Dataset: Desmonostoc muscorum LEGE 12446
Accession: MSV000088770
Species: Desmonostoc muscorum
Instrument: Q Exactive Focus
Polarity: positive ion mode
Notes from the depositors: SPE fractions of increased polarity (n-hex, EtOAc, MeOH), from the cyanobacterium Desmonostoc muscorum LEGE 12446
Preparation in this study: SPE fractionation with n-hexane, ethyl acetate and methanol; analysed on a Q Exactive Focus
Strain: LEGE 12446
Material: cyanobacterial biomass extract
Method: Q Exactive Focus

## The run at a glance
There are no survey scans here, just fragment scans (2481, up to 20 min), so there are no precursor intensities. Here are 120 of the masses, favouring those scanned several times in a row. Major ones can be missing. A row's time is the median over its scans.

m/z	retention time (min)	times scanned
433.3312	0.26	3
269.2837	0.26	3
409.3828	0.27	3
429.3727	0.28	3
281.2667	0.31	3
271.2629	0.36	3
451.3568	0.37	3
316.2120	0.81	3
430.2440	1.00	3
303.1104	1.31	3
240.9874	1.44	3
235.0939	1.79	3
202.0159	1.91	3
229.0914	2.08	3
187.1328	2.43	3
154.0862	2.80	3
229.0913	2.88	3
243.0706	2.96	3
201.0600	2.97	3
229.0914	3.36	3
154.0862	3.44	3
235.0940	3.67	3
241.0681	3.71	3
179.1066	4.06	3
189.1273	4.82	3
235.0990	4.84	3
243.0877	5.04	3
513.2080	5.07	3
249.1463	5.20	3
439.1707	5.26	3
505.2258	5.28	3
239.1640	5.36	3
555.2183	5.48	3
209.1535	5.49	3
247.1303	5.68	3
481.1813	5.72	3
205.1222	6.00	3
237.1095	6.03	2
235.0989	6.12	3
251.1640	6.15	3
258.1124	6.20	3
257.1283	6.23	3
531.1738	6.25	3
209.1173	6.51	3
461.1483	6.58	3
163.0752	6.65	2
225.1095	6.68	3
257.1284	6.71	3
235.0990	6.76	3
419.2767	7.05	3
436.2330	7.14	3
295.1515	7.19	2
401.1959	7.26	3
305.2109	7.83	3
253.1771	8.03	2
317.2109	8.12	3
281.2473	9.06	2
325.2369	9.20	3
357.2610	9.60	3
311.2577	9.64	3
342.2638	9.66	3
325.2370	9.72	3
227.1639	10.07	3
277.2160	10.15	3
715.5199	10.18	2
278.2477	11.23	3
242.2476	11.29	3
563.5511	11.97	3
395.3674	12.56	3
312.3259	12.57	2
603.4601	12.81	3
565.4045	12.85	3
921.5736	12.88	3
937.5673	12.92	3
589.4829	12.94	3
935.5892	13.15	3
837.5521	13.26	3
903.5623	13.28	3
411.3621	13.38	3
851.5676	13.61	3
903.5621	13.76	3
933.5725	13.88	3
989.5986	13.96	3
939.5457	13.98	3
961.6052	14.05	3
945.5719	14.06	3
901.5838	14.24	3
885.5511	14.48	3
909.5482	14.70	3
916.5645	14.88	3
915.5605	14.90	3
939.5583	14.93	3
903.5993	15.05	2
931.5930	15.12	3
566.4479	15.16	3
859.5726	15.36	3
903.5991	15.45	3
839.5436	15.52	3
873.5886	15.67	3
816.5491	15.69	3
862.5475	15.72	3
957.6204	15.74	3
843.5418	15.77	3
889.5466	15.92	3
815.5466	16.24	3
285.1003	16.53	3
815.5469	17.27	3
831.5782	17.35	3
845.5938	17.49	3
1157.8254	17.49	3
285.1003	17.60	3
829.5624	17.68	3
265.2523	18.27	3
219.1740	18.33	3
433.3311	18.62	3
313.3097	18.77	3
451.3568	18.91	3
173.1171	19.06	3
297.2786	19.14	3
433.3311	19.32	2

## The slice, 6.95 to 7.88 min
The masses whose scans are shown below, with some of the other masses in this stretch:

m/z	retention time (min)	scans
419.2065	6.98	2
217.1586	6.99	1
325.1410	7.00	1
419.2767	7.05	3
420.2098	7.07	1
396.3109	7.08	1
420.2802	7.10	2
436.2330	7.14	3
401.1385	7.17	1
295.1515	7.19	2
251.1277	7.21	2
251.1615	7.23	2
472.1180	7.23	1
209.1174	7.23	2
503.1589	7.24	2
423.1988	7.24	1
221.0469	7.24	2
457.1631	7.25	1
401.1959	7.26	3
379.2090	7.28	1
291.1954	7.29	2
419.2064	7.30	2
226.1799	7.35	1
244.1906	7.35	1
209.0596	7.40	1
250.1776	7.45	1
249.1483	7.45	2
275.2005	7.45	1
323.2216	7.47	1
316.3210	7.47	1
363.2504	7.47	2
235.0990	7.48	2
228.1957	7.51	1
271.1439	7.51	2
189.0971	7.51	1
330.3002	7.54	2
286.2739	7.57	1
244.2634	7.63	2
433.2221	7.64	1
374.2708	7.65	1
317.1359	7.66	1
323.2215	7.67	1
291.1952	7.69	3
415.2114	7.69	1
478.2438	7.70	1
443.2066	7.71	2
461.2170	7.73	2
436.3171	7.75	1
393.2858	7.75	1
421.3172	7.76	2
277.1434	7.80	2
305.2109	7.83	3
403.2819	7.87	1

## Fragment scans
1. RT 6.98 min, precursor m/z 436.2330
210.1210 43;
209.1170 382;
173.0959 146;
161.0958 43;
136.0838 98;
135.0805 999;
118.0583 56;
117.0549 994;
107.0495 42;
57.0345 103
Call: Tentative composition C23H34NO7+. Another ion of the same compound would help confirm this. Confidence 0.80.

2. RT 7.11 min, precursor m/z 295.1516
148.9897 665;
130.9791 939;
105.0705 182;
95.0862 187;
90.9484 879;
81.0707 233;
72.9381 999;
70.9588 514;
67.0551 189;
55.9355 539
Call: Low-mass fragments fit 105.0705 C8H9+, 95.0862 C7H11+, 81.0707 C6H9+, 67.0551 C5H7+.

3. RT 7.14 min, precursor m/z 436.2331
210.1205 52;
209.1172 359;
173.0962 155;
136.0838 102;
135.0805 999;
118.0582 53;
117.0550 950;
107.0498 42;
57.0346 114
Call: Peaks explained: 173.0962 C12H13O+, 135.0805 C9H11O+, 117.0550 C5H9O3+, 107.0498 C7H7O+, 57.0346 C3H5O+. Likely formula C23H30O7 ([M+NH4]+, ion C23H34NO7+). Confidence 0.97. Class: Benzene and substituted derivatives.
Structure candidates for C23H30O7 [M+NH4]+, most likely first: CC(=O)OCC(O)COc1ccc(C(C)(C)c2ccc(OCC(O)CO)cc2)cc1 (in silico) 20% | CC(=O)OC(CO)COc1ccc(C(C)(C)c2ccc(OCC(O)CO)cc2)cc1 (in silico) 4% | other 76%

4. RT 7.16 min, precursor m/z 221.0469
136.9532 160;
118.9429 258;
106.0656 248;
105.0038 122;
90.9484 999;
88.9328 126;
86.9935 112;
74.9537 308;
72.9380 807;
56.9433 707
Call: Reads as inorganic or metal-containing ion. Confidence 0.80.

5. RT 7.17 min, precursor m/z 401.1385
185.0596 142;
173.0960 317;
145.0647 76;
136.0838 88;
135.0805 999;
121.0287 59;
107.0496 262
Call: Low-mass fragments fit 121.0287 C7H5O2+, 107.0496 C7H7O+.

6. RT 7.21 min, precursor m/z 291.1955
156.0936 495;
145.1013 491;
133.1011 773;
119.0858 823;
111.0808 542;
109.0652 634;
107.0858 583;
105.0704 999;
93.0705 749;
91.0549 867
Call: Peaks explained: 133.1011 C10H13+, 119.0858 C9H11+, 109.0652 C7H9O+, 105.0704 C8H9+, 93.0705 C7H9+, 91.0549 C7H7+. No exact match. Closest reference: 4-Androsten-11beta-ol-3,17-dione, CC12CC(O)C3C(CCC4=CC(=O)CCC43C)C1CCC2=O ([M+H]+ 303.1955), shifted by -12.0000 (-C). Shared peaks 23, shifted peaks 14. Ion C18H27O3+, neutral C18H26O3. The link is tentative.

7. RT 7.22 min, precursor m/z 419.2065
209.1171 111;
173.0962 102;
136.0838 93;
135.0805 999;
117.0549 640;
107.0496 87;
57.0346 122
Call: Likely formula C23H30O7 ([M+H]+, ion C23H31O7+). Confidence 0.97. Class: Benzene and substituted derivatives.
Structure candidates for C23H30O7 [M+H]+, most likely first: CC(=O)OCC(O)COc1ccc(C(C)(C)c2ccc(OCC(O)CO)cc2)cc1 (in silico) 14% | CC(=O)OC(CO)COc1ccc(C(C)(C)c2ccc(OCC(O)CO)cc2)cc1 (in silico) 5% | other 81%

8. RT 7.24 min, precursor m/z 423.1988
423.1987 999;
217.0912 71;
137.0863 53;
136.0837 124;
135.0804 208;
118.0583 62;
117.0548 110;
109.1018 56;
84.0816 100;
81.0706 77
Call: Low-mass fragments fit 117.0548 C5H9O3+, 109.1018 C8H13+, 84.0816 C5H10N+, 81.0706 C6H9+. Commonly read as 84.0816 (lysine or pipecolate immonium), though other structures fit.

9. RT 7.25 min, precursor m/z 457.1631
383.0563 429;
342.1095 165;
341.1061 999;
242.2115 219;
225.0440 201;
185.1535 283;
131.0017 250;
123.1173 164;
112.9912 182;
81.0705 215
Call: Comes out with scan 7, and together they fit one molecule, C23H30O7, as [M+H]+ there and [M+K]+ here. Going by this scan only: Low-mass fragments fit 123.1173 C9H15+, 81.0705 C6H9+.

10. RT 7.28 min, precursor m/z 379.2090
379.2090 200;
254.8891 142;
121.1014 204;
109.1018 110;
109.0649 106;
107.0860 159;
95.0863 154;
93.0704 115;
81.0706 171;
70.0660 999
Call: Low-mass fragments fit 121.1014 C9H13+, 107.0860 C8H11+, 95.0863 C7H11+, 81.0706 C6H9+, 70.0660 C4H8N+. Commonly read as 70.0660 (proline immonium), though other structures fit.

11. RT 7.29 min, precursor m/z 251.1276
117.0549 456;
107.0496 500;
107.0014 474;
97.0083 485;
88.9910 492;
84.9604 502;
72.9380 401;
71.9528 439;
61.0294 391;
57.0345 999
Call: Fragments: 117.0549 C5H9O3+, 107.0496 C7H7O+, 61.0294 C2H5O2+, 57.0345 C3H5O+. Likely formula C14H18O4 ([M+H]+, ion C14H19O4+). Some main peaks are unassigned, so the spectrum may be mixed.

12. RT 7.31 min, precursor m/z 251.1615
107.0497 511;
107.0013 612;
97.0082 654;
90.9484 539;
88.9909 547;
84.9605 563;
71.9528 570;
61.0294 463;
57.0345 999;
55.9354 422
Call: No annotation.

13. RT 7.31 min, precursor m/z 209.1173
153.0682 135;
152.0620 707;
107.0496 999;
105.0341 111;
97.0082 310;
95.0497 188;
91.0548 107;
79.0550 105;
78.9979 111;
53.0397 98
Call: Fragments: 107.0496 C7H7O+, 95.0497 C6H7O+. Likely formula C12H16O3 ([M+H]+, ion C12H17O3+). Confidence 0.82.

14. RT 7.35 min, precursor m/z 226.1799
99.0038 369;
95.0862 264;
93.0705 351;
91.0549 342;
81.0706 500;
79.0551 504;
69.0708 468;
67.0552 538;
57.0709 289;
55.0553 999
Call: Peaks explained: 81.0706 C6H9+, 79.0551 C6H7+, 67.0552 C5H7+, 55.0553 C4H7+. The ion is C13H24NO2+. Confidence 1.00.

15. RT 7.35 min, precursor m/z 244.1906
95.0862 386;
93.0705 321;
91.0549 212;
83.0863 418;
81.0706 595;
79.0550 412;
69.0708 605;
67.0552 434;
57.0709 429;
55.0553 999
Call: The ion is C13H26NO3+. Confidence 1.00.

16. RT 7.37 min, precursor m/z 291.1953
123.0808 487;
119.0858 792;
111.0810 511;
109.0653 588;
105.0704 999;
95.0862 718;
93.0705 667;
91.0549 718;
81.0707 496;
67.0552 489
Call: Peaks explained: 119.0858 C9H11+, 105.0704 C8H9+, 95.0862 C7H11+, 91.0549 C7H7+. The ion is C18H27O3+. Confidence 1.00.

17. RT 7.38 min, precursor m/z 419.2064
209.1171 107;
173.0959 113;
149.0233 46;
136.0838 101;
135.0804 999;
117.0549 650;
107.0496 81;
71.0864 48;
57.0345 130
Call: Tentative composition C23H31O7+. The call may need more than this one scan. Confidence 0.70.

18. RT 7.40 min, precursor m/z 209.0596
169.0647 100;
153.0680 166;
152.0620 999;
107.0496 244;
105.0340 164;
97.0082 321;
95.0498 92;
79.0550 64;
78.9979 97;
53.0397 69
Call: The ion is C14H9O2+. Confidence 0.90.

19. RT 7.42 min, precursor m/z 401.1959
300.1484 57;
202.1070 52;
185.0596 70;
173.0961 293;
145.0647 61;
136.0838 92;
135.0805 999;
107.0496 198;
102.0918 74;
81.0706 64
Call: Appears at about the same time as scan 7, and the two masses fit one molecule, C23H30O7, as [M+H]+ there and [M+H-H2O]+ here. That would make the ion C23H29O6+.

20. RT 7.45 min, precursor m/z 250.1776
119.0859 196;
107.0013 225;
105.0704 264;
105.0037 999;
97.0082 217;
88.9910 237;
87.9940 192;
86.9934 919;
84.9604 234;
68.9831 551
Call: The ion is C13H25NNaO2+. Another ion of the same compound would help confirm this. Some main peaks are unassigned, so the spectrum may be mixed.

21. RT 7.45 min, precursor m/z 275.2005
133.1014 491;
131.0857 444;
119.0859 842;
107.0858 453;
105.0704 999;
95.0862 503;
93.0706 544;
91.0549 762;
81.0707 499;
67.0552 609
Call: Fragments: 119.0859 C9H11+, 105.0704 C8H9+, 91.0549 C7H7+. The ion is C18H27O2+. Confidence 1.00. Class: Fatty Acyls.

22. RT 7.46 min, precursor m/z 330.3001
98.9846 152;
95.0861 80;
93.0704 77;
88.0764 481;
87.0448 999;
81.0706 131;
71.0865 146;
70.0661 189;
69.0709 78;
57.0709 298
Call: Fragment formulas: 87.0448 C4H7O2+, 81.0706 C6H9+, 71.0865 C5H11+, 57.0709 C4H9+. The ion is C19H40NO3+. Confidence 0.99.

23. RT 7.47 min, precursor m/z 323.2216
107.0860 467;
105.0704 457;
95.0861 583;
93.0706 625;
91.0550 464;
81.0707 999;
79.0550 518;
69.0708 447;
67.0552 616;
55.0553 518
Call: Assigned product ions: 93.0706 C7H9+, 81.0707 C6H9+. The ion is C19H31O4+. Confidence 1.00.

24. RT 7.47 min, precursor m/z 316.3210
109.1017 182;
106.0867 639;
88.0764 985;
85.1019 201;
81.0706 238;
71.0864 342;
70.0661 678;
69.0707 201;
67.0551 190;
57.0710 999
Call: Assigned product ions: 71.0864 C5H11+, 57.0710 C4H9+. The ion is C19H42NO2+. Confidence 1.00.

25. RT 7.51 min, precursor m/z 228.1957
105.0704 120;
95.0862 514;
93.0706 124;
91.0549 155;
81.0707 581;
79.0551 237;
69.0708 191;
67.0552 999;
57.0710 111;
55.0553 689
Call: Peaks explained: 95.0862 C7H11+, 81.0707 C6H9+, 67.0552 C5H7+, 55.0553 C4H7+. The ion is C13H26NO2+. Confidence 1.00.

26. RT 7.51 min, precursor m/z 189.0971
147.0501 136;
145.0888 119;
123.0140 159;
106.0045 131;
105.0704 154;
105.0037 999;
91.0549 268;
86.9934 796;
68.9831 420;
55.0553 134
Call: Precursor loses C3H6 to 147.0501.

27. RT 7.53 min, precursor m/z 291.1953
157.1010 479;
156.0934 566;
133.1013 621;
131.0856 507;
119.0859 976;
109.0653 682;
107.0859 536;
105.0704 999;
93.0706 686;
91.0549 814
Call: Fragment formulas: 133.1013 C10H13+, 119.0859 C9H11+, 109.0653 C7H9O+, 105.0704 C8H9+, 93.0706 C7H9+, 91.0549 C7H7+. The ion is C18H27O3+. Confidence 1.00.

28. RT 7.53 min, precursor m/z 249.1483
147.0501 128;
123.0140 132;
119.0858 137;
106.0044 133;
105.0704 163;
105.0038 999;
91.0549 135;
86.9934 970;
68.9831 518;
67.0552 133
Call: Peaks explained: 119.0858 C9H11+, 105.0704 C8H9+, 91.0549 C7H7+, 67.0552 C5H7+. Likely formula C15H20O3 ([M+H]+, ion C15H21O3+). Some main peaks are unassigned, so the spectrum may be mixed.

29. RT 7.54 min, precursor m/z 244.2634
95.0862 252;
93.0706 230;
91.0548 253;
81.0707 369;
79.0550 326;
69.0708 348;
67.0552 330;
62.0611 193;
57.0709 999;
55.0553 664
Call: Assigned product ions: 95.0862 C7H11+, 81.0707 C6H9+, 69.0708 C5H9+, 67.0552 C5H7+, 57.0709 C4H9+, 55.0553 C4H7+. Likely formula C15H30O ([M+NH4]+, ion C15H34NO+). Confidence 0.93.

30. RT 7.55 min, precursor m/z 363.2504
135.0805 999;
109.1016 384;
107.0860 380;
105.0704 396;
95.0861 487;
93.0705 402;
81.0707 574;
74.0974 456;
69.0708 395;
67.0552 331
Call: Fragment formulas: 135.0805 C9H11O+, 95.0861 C7H11+, 81.0707 C6H9+. Likely formula C20H36O4 ([M+Na]+, ion C20H36NaO4+). Confidence 0.90.

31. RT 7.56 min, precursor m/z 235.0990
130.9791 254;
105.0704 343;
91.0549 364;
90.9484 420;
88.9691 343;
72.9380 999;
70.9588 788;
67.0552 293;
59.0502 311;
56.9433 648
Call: Probably not a sample metabolite as such: iron adduct ion, FeC9H23O3+. Confidence 0.78.

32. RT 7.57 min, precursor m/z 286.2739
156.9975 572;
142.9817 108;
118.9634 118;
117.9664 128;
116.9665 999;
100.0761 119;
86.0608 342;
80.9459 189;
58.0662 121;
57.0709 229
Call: Peaks explained: 86.0608 C4H8NO+, 57.0709 C4H9+. Tentative composition C17H36NO2+. Some main peaks are unassigned, so the spectrum may be mixed.

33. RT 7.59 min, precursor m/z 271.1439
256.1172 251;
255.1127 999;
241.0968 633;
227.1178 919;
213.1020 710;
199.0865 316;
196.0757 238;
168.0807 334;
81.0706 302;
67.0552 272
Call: Tentative composition C16H19N2O2+. The call may need more than this one scan.

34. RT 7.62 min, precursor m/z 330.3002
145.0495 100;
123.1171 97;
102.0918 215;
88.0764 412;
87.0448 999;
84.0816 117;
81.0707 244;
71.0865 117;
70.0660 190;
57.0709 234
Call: Peaks explained: 87.0448 C4H7O2+, 81.0707 C6H9+, 71.0865 C5H11+, 57.0709 C4H9+. The ion is C19H40NO3+. Confidence 0.99.

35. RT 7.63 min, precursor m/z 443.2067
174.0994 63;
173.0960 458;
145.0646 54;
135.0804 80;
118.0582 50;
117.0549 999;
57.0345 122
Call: Low-mass fragments fit 117.0549 C5H9O3+.

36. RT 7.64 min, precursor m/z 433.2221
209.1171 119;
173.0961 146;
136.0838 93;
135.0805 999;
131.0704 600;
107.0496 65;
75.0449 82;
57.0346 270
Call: Fragments: 135.0805 C9H11O+, 131.0704 C6H11O3+, 57.0346 C3H5O+. Likely formula C24H32O7 ([M+H]+, ion C24H33O7+). Confidence 0.99. Class: Benzene and substituted derivatives.
Structure candidates for C24H32O7 [M+H]+, most likely first: CCC(=O)OCC(O)COc1ccc(C(C)(C)c2ccc(OCC(O)CO)cc2)cc1 (in silico) 17% | other 83%

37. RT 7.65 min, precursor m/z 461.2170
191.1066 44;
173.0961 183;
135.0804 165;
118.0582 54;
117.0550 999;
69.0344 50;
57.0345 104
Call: Fragment formulas: 135.0804 C9H11O+, 117.0550 C5H9O3+, 69.0344 C4H5O+, 57.0345 C3H5O+. Tentatively CC(=O)OCC(O)COc1ccc(C(C)(C)c2ccc(OCC(O)COC(C)=O)cc2)cc1 or a related isomer (C25H32O8, [M+H]+). Confidence 0.52. Class: Benzene and substituted derivatives.
Structure candidates for C25H32O8 [M+H]+, most likely first: CC(=O)OCC(O)COc1ccc(C(C)(C)c2ccc(OCC(O)COC(C)=O)cc2)cc1 28% | CC(=O)OCC(O)COc1ccc(C(C)(C)c2ccc(OCC(CO)OC(C)=O)cc2)cc1 8% | other 64%

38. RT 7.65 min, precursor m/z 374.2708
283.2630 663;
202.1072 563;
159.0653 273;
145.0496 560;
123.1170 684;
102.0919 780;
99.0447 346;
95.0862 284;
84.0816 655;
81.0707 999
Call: Low-mass fragments fit 102.0919 C5H12NO+, 99.0447 C5H7O2+, 95.0862 C7H11+, 84.0816 C5H10N+, 81.0707 C6H9+. Commonly read as 84.0816 (lysine or pipecolate immonium), though other structures fit.

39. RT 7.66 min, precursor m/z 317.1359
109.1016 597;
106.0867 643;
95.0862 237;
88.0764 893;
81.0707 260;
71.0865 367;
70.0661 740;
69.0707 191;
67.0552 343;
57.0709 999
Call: Low-mass fragments fit 109.1016 C8H13+, 106.0867 C4H12NO2+, 88.0764 C4H10NO+, 71.0865 C5H11+, 70.0661 C4H8N+. Commonly read as 70.0661 (proline immonium), though other structures fit.

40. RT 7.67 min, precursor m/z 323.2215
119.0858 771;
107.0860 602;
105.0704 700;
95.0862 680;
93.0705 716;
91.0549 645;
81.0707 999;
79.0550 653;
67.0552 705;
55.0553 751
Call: Peaks explained: 119.0858 C9H11+, 93.0705 C7H9+, 81.0707 C6H9+, 55.0553 C4H7+. The ion is C19H31O4+. Confidence 1.00.

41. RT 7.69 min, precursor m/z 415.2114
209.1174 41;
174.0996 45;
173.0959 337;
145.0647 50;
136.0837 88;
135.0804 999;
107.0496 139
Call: Tentative composition C24H31O6+. Another ion of the same compound would help confirm this. Confidence 0.85.

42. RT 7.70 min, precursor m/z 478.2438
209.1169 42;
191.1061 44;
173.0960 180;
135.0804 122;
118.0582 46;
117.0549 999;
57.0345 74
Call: Elutes with scan 37, and together they fit one molecule, C25H32O8, as [M+H]+ there and [M+NH4]+ here. So this ion is probably C25H36NO8+.

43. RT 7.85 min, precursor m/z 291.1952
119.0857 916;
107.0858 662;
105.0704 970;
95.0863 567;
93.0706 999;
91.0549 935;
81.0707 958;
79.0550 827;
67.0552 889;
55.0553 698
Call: Low-mass fragments fit 105.0704 C8H9+, 93.0706 C7H9+, 91.0549 C7H7+, 81.0707 C6H9+, 79.0550 C6H7+. Commonly read as 91.0549 (benzyl or tropylium), though other structures fit.

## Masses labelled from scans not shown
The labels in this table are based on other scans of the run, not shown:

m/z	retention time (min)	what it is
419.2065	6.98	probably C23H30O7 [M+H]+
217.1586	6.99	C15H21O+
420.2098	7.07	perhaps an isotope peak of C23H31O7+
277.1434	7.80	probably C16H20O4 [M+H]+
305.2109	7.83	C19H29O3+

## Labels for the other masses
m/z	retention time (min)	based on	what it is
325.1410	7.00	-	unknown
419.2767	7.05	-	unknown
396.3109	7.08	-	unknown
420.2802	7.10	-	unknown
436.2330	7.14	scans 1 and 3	probably C23H30O7 [M+NH4]+
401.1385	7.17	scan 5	unknown
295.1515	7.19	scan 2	unknown
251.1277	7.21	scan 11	probably C14H18O4 [M+H]+ (the spectrum may be mixed)
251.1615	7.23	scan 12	unknown
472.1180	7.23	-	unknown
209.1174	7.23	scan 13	probably C12H16O3 [M+H]+
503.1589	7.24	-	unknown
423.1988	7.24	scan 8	unknown
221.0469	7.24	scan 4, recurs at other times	probably an inorganic or metal-containing ion (perhaps background, or a peak's tail)
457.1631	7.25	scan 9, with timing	probably [M+K]+ of the molecule that gives 419.2064 (C23H30O7)
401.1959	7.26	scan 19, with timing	probably [M+H-H2O]+ of the molecule that gives 419.2064 (C23H30O7)
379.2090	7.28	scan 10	unknown
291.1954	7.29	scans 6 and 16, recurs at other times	probably C18H26O3 [M+H]+ (perhaps background, or a peak's tail)
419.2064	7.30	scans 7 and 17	probably C23H30O7 [M+H]+
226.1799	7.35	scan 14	C13H24NO2+
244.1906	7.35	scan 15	C13H26NO3+
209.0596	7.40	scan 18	C14H9O2+
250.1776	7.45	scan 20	probably C13H25NNaO2+ (the spectrum may be mixed)
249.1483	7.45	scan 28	probably C15H20O3 [M+H]+ (the spectrum may be mixed)
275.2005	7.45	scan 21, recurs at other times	C18H27O2+ (perhaps background, or a peak's tail)
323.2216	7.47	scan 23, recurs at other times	C19H31O4+ (perhaps background, or a peak's tail)
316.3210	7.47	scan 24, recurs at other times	C19H42NO2+ (perhaps background, or a peak's tail)
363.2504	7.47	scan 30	probably C20H36O4 [M+Na]+
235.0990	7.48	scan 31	probably an iron adduct ion
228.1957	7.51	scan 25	C13H26NO2+
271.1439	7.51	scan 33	tentatively C16H19N2O2+
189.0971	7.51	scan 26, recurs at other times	unknown (perhaps background, or a peak's tail)
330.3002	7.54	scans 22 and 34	C19H40NO3+
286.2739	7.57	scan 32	tentatively C17H36NO2+ (the spectrum may be mixed)
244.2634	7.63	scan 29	probably C15H30O [M+NH4]+
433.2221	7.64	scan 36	probably C24H32O7 [M+H]+
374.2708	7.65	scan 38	unknown
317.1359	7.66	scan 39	unknown
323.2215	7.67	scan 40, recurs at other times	C19H31O4+ (perhaps background, or a peak's tail)
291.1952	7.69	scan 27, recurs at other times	C18H27O3+ (perhaps background, or a peak's tail)
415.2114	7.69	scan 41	tentatively C24H31O6+
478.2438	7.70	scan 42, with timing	probably [M+NH4]+ of the molecule that gives 461.2170 (C25H32O8), usually a lab contaminant
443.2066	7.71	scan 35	unknown
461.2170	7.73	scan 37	tentatively CC(=O)OCC(O)COc1ccc(C(C)(C)c2ccc(OCC(O)COC(C)=O)cc2)cc1 or an isomer, C25H32O8 [M+H]+, usually a lab contaminant
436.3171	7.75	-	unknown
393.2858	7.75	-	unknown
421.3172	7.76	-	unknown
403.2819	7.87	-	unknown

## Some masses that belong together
- At 7.30 min, 3 masses probably come from one molecule, C23H30O7: 419.2064 [M+H]+, 457.1631 [M+K]+ and 401.1959 [M+H-H2O]+.
- At 7.73 min, 2 masses probably come from one molecule, tentatively CC(=O)OCC(O)COc1ccc(C(C)(C)c2ccc(OCC(O)COC(C)=O)cc2)cc1 or an isomer (C25H32O8), usually a lab contaminant: 461.2170 [M+H]+ and 478.2438 [M+NH4]+.